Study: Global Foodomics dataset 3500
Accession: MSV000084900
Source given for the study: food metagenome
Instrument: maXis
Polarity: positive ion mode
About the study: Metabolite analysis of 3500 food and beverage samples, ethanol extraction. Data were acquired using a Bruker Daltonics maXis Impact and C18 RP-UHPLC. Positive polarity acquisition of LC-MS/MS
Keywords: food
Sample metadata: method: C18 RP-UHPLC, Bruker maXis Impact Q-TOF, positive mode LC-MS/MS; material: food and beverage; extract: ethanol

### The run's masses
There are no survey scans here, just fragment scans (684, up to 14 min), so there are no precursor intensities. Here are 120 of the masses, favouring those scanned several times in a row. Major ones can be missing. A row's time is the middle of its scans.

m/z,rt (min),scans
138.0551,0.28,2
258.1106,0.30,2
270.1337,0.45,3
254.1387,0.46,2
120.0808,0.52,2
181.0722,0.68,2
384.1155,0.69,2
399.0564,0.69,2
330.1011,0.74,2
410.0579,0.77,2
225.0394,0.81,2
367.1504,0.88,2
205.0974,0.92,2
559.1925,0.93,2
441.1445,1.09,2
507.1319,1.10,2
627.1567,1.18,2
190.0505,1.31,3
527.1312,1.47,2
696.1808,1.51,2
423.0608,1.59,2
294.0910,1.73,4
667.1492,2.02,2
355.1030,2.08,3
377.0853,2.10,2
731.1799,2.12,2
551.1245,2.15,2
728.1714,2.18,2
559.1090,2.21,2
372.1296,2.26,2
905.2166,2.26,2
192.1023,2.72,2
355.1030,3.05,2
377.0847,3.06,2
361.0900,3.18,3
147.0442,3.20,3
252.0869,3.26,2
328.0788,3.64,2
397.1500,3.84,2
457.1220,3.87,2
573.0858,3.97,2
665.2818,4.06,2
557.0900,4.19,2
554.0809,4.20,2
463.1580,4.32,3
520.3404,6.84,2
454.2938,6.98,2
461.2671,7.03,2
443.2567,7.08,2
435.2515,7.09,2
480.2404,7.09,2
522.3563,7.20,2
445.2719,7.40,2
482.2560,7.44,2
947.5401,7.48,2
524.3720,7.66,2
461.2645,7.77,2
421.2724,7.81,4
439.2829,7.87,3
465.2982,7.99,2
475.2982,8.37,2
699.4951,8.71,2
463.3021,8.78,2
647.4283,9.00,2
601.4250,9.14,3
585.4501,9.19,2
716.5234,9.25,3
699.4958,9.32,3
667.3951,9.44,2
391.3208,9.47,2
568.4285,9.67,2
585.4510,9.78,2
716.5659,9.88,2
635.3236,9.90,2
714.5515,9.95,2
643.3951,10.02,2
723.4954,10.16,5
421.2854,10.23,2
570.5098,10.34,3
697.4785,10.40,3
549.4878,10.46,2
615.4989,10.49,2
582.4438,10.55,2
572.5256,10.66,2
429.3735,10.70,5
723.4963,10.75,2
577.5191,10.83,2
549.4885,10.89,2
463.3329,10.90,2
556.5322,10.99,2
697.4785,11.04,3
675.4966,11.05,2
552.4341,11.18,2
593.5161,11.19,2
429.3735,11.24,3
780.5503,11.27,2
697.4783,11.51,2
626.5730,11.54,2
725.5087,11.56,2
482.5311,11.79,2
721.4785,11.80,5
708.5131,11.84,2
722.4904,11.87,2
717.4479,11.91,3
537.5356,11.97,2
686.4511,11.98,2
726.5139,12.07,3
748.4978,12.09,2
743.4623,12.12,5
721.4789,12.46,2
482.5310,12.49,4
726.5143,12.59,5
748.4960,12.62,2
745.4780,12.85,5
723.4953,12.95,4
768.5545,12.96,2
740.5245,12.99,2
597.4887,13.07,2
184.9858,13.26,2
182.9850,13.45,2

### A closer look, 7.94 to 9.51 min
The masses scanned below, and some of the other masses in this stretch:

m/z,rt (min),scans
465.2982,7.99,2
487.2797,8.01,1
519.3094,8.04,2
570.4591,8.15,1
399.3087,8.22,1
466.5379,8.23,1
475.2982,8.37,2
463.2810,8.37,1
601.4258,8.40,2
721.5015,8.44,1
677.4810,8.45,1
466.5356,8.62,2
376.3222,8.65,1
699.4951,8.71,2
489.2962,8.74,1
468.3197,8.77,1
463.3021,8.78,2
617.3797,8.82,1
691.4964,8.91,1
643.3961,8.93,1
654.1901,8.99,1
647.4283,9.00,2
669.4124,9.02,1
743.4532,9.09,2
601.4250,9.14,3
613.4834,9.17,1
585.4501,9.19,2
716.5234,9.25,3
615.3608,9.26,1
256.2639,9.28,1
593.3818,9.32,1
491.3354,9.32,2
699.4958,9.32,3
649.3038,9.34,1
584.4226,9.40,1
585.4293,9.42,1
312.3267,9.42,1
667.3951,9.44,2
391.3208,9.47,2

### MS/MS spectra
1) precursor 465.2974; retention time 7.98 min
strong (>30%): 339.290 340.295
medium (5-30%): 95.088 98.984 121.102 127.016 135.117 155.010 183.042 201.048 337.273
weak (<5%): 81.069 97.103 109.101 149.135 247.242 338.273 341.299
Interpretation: C23H46O7P+; most likely C23H45O7P as [M+H]+. No structure assigned. (p = 0.98). Likely class: Glycerophospholipids.
Possible structures for C23H45O7P [M+H]+ (probability):
CCCCCCCCC=CCCCCCCCC(=O)OCC(O)COP(=O)(O)OCC, p=0.48
CCCCCCCCC=CCCCCCCCC(=O)OCC(O)COP(=O)(OC)OC, p=0.19
not listed, p=0.33
Annotated peaks:
339.290 C21H39O3+
337.273 C21H37O3+
183.042 C5H12O5P+
155.010 C3H8O5P+
135.117 C10H15+
127.016 C2H8O4P+
121.102 C9H13+
109.101 C8H13+
98.984 H4O4P+
81.069 C6H9+

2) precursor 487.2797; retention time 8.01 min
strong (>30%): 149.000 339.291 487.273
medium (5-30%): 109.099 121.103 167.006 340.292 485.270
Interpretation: Elutes with scan 1, and together they fit one molecule, C23H45O7P, as [M+H]+ there and [M+Na]+ here. So this ion is probably C23H45NaO7P+.
Possible structures for C23H45O7P [M+Na]+ (probability):
CCCCCCCCC=CCCCCCCCC(=O)OCC(O)COP(=O)(O)OCC, p=0.45
CCCCCCCCC=CCCCCCCCC(=O)OCC(O)COP(=O)(OC)OC, p=0.25
not listed, p=0.30
Annotated peaks:
339.291 C21H39O3+

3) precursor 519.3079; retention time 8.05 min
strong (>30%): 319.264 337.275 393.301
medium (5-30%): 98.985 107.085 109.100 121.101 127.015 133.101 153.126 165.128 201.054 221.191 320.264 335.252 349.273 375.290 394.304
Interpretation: C26H48O8P+; most likely C26H47O8P as [M+H]+. No structure assigned. (p = 0.96). Likely class: Glycerophospholipids.
Possible structures for C26H47O8P [M+H]+ (probability):
CCCCCc1cc(C)c(CCCCCCCCCCC(=O)OCC(O)COP(=O)(O)OCC)o1 (in silico), p=0.19
CCCCCc1cc(C)c(CCCCCCCCCCC(=O)OC(CO)COP(=O)(O)OCC)o1 (in silico), p=0.03
not listed, p=0.78
Annotated peaks:
393.301 C24H41O4+
375.290 C24H39O3+
349.273 C22H37O3+
337.275 C21H37O3+
319.264 C21H35O2+
221.191 C15H25O+
201.054 C12H9O3+
165.128 C11H17O+
133.101 C10H13+
127.015 C2H8O4P+
121.101 C9H13+
107.085 C8H11+
98.985 H4O4P+

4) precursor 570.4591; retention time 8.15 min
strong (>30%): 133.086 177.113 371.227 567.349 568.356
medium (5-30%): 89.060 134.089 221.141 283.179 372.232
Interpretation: C29H64NO9+; most likely C29H60O9 as [M+NH4]+. No structure assigned. (p = 0.87). Likely class: Organooxygen compounds.
Possible structures for C29H60O9 [M+NH4]+ (probability):
CCCCCCCCCCCC(C)OCCOCCOCCOCCOCCOCCOCCOCCO, p=0.27
CCCCCCCCCCCCCOCCOCCOCCOCCOCCOCCOCCOCCO, p=0.18
not listed, p=0.55
Annotated peaks:
371.227 C16H35O9+
283.179 C15H25NO4+•
221.141 C13H19NO2+•
177.113 C8H17O4+
133.086 C6H13O3+
89.060 C4H9O2+

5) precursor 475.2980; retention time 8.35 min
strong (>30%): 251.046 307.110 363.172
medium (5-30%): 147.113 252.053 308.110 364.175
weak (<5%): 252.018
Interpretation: C28H44O4P+; most likely C28H43O4P as [M+H]+. No structure assigned. (p = 0.90).
Annotated peaks:
363.172 C20H28O4P+
307.110 C16H20O4P+
251.046 C12H12O4P+

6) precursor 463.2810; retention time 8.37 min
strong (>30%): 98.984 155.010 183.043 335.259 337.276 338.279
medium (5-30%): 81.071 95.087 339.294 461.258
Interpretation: Best ion formula, uncertain: C28H40NaO4+. Another ion of the same compound would help confirm this.

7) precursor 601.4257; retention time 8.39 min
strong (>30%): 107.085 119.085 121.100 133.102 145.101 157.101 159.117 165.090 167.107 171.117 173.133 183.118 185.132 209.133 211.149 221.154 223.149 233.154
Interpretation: Composition C40H57O4+; not identified further. (p = 1.00). Likely class: Prenol lipids.
Annotated peaks:
233.154 C15H21O2+
223.149 C17H19+
221.154 C14H21O2+
211.149 C16H19+
209.133 C16H17+
173.133 C13H17+
171.117 C13H15+
167.107 C10H15O2+
165.090 C10H13O2+
159.117 C12H15+
157.101 C12H13+
145.101 C11H13+
119.085 C9H11+
107.085 C8H11+

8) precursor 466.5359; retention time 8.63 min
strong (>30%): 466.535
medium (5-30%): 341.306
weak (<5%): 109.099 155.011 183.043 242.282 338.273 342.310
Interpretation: Best ion formula, uncertain: C32H68N+. This scan alone may not settle the call.

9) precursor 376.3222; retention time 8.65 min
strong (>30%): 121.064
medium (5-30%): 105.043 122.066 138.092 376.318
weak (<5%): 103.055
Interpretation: Candidate ion formulas, none certain: C24H42NO2+ 0.58. Top candidate: [M+H]+ of C24H41NO2. If C24H42NO2+: assigned ions: 138.092 C8H12NO+, 121.064 C8H9O+, 103.055 C8H7+. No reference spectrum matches.

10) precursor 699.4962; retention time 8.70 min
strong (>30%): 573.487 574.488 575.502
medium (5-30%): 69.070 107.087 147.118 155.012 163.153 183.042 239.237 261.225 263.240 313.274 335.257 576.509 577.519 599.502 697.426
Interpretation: [M+H]+ of C39H71O8P; a weak lead is CCC=CCC=CCC=CCCCCCCCC(=O)OC(COC(=O)CCCCCCCCCCCCCCC)COP(=O)(O)OCC or something close to it. (p = 0.64). Likely class: Glycerophospholipids.
Annotated peaks:
599.502 C39H67O4+
577.519 C37H69O4+
573.487 C37H65O4+
313.274 C19H37O3+
239.237 C16H31O+
183.042 C5H12O5P+
69.070 C5H9+

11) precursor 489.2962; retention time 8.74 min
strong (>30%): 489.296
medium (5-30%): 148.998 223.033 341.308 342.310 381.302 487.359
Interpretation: Composition C23H47NaO7P+; not identified further. Another ion of the same compound would help confirm this.

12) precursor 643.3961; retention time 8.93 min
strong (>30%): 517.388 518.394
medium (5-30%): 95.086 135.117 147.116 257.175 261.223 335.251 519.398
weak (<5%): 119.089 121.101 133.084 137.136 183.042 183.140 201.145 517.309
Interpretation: Small ions: 135.117 C10H15+, 95.086 C7H11+. No confident formula. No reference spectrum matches.

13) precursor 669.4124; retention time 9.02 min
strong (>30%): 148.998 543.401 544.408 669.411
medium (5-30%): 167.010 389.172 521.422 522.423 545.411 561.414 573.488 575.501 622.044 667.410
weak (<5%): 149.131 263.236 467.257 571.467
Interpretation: C34H63NaO9P+; most likely C34H63O9P as [M+Na]+. No structure assigned. Another ion of the same compound would help confirm this. (p = 0.70).
Annotated peaks:
669.411 C34H63NaO9P+ (precursor)
521.422 C32H57O5+
389.172 C18H30O7P+
263.236 C16H32NaO+
148.998 C2H7NaO4P+

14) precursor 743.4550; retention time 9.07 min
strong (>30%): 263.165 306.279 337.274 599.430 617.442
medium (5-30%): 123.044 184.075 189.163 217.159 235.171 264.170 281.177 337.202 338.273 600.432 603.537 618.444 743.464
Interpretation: Small ions: 123.044 C7H7O2+. No confident formula. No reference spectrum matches.

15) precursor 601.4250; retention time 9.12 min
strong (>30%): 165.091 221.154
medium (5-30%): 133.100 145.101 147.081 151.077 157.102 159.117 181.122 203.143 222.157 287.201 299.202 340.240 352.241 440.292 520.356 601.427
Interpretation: Best ion formula, uncertain: C40H57O4+. (p = 0.79).
Annotated peaks:
601.427 C40H57O4+ (precursor)
440.292 C28H40O4+•
352.241 C24H32O2+•
340.240 C23H32O2+•
299.202 C20H27O2+
287.201 C19H27O2+
221.154 C14H21O2+
203.143 C14H19O+
181.122 C11H17O2+
165.091 C10H13O2+
159.117 C12H15+
157.102 C12H13+
147.081 C10H11O+
145.101 C11H13+
133.100 C10H13+

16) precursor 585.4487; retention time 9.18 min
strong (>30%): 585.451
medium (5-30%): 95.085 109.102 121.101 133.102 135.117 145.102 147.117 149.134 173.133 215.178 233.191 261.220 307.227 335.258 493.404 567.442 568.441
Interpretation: Best ion formula, uncertain: C37H61O5+.
Annotated peaks:
585.451 C37H61O5+ (precursor)
567.442 C37H59O4+ loss of H2O
493.404 C34H53O2+ loss of C3H8O3
335.258 C21H35O3+
307.227 C19H31O3+
173.133 C13H17+
147.117 C11H15+
145.102 C11H13+
135.117 C10H15+
133.102 C10H13+
121.101 C9H13+
109.102 C8H13+
95.085 C7H11+

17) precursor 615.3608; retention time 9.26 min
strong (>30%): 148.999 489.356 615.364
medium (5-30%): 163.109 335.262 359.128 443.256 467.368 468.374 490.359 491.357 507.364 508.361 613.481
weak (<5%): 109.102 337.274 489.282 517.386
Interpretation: C30H57NaO9P+; most likely C30H57O9P as [M+Na]+. No structure assigned.

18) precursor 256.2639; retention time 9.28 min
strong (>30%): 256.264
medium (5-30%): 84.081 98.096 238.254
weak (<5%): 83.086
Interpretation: C16H34NO+; most likely C16H33NO as [M+H]+. No structure assigned. (p = 0.82).
Annotated peaks:
256.264 C16H34NO+ (precursor)
238.254 C16H32N+ loss of H2O
98.096 C6H12N+
84.081 C5H10N+
83.086 C6H11+

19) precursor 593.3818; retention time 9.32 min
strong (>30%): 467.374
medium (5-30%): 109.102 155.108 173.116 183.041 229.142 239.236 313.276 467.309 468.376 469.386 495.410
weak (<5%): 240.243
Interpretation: C30H58O9P+; most likely C30H57O9P as [M+H]+. No structure assigned. Another ion of the same compound would help confirm this. (p = 0.75).
Annotated peaks:
467.374 C28H51O5+
183.041 C5H12O5P+
109.102 C8H13+

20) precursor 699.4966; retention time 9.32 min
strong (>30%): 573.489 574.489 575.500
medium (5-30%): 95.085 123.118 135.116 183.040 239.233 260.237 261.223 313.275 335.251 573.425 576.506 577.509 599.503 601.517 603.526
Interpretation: [M+H]+ of C39H71O8P; a weak lead is CCC=CCC=CCC=CCCCCCCCC(=O)OC(COC(=O)CCCCCCCCCCCCCCC)COP(=O)(O)OCC or something close to it. (p = 0.64). Likely class: Glycerophospholipids.
Annotated peaks:
599.503 C39H67O4+
573.489 C37H65O4+
313.275 C19H37O3+
135.116 C10H15+
123.118 C9H15+
95.085 C7H11+

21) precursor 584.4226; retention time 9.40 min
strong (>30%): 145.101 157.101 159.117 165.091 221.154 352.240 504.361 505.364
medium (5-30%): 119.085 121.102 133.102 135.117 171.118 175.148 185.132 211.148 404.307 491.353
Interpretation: Small ions: 171.118 C13H15+, 159.117 C12H15+, 157.101 C12H13+, 145.101 C11H13+, 135.117 C10H15+, 133.102 C10H13+, 121.102 C9H13+. No confident formula. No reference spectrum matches.

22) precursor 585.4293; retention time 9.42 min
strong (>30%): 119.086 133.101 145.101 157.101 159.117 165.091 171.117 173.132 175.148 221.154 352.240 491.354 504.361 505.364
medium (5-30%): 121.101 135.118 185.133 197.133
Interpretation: Best ion formula, uncertain: C40H57O3+. (p = 0.55).
Possible structures for C40H56O3 [M+H]+ (probability):
Antheraxanthin, CC(C=CC=C(C)C=CC1=C(C)CC(O)CC1(C)C)=CC=CC=C(C)C=CC=C(C)C=CC12OC1(C)CC(O)CC2(C)C, p=0.14
capsanthin, CC(C=CC=C(C)C=CC(=O)C1(C)CC(O)CC1(C)C)=CC=CC=C(C)C=CC=C(C)C=CC1=C(C)CC(O)CC1(C)C, p=0.08
Flavoxanthin, CC(C=CC=C(C)C=CC1C(C)=CC(O)CC1(C)C)=CC=CC=C(C)C=CC=C(C)C1C=C2C(C)(C)CC(O)CC2(C)O1, p=0.04
not listed, p=0.74
Annotated peaks:
504.361 C34H48O3+•
491.354 C33H47O3+ loss of C7H10
352.240 C24H32O2+•
221.154 C14H21O2+
197.133 C15H17+
185.133 C14H17+
175.148 C13H19+
173.132 C13H17+
171.117 C13H15+
165.091 C10H13O2+
159.117 C12H15+
157.101 C12H13+
145.101 C11H13+
135.118 C10H15+
133.101 C10H13+
121.101 C9H13+
119.086 C9H11+

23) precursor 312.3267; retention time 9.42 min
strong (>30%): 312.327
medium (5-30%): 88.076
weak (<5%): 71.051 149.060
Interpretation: Composition C20H42NO+; not identified further. (p = 0.99).
Annotated peaks:
312.327 C20H42NO+ (precursor)
88.076 C4H10NO+

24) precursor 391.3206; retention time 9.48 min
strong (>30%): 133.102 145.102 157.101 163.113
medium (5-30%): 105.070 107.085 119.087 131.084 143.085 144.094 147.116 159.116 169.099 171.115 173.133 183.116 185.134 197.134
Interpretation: Best ion formula, uncertain: C25H43O3+. (p = 0.71).
Annotated peaks:
173.133 C13H17+
163.113 C11H15O+
157.101 C12H13+
147.116 C11H15+
145.102 C11H13+
144.094 C11H12+•
143.085 C11H11+
133.102 C10H13+
107.085 C8H11+
105.070 C8H9+

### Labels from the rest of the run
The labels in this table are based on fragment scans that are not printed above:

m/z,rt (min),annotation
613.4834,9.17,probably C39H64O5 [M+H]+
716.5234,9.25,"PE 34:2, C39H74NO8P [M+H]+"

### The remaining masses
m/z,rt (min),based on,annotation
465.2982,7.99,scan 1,probably C23H45O7P [M+H]+
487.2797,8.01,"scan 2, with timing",probably [M+Na]+ of the molecule that gives 465.2982 (C23H45O7P)
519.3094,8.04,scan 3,probably C26H47O8P [M+H]+
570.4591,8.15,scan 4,probably C29H60O9 [M+NH4]+
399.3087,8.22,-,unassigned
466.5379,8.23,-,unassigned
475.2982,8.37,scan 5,probably C28H43O4P [M+H]+
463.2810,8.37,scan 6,tentatively C28H40NaO4+
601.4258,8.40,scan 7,C40H57O4+
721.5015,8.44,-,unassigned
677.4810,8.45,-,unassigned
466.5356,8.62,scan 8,tentatively C32H68N+
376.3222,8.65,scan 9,unassigned
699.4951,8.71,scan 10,"tentatively CCC=CCC=CCC=CCCCCCCCC(=O)OC(COC(=O)CCCCCCCCCCCCCCC)COP(=O)(O)OCC or an isomer, C39H71O8P [M+H]+"
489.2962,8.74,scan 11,probably C23H47NaO7P+
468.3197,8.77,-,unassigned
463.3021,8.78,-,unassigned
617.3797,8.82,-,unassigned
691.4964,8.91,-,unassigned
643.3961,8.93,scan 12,unassigned
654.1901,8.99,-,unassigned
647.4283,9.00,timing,probably [M+H]+ of the molecule that gives 669.4124 (C34H63O9P)
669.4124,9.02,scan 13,probably C34H63O9P [M+Na]+
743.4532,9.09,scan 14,unassigned
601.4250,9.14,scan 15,tentatively C40H57O4+
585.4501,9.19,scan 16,tentatively C37H61O5+
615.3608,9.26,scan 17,probably C30H57O9P [M+Na]+
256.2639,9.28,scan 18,probably C16H33NO [M+H]+
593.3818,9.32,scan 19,probably C30H57O9P [M+H]+
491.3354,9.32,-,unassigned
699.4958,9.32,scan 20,"tentatively CCC=CCC=CCC=CCCCCCCCC(=O)OC(COC(=O)CCCCCCCCCCCCCCC)COP(=O)(O)OCC or an isomer, C39H71O8P [M+H]+"
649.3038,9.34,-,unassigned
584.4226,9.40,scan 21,unassigned
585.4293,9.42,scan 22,tentatively C40H57O3+
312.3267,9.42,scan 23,C20H42NO+
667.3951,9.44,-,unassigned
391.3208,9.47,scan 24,tentatively C25H43O3+

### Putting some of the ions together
- At 7.99 min, 2 masses probably come from one molecule, C23H45O7P: 465.2982 [M+H]+ and 487.2797 [M+Na]+.
- At 9.02 min, 2 masses probably come from one molecule, C34H63O9P: 669.4124 [M+Na]+ and 647.4283 [M+H]+.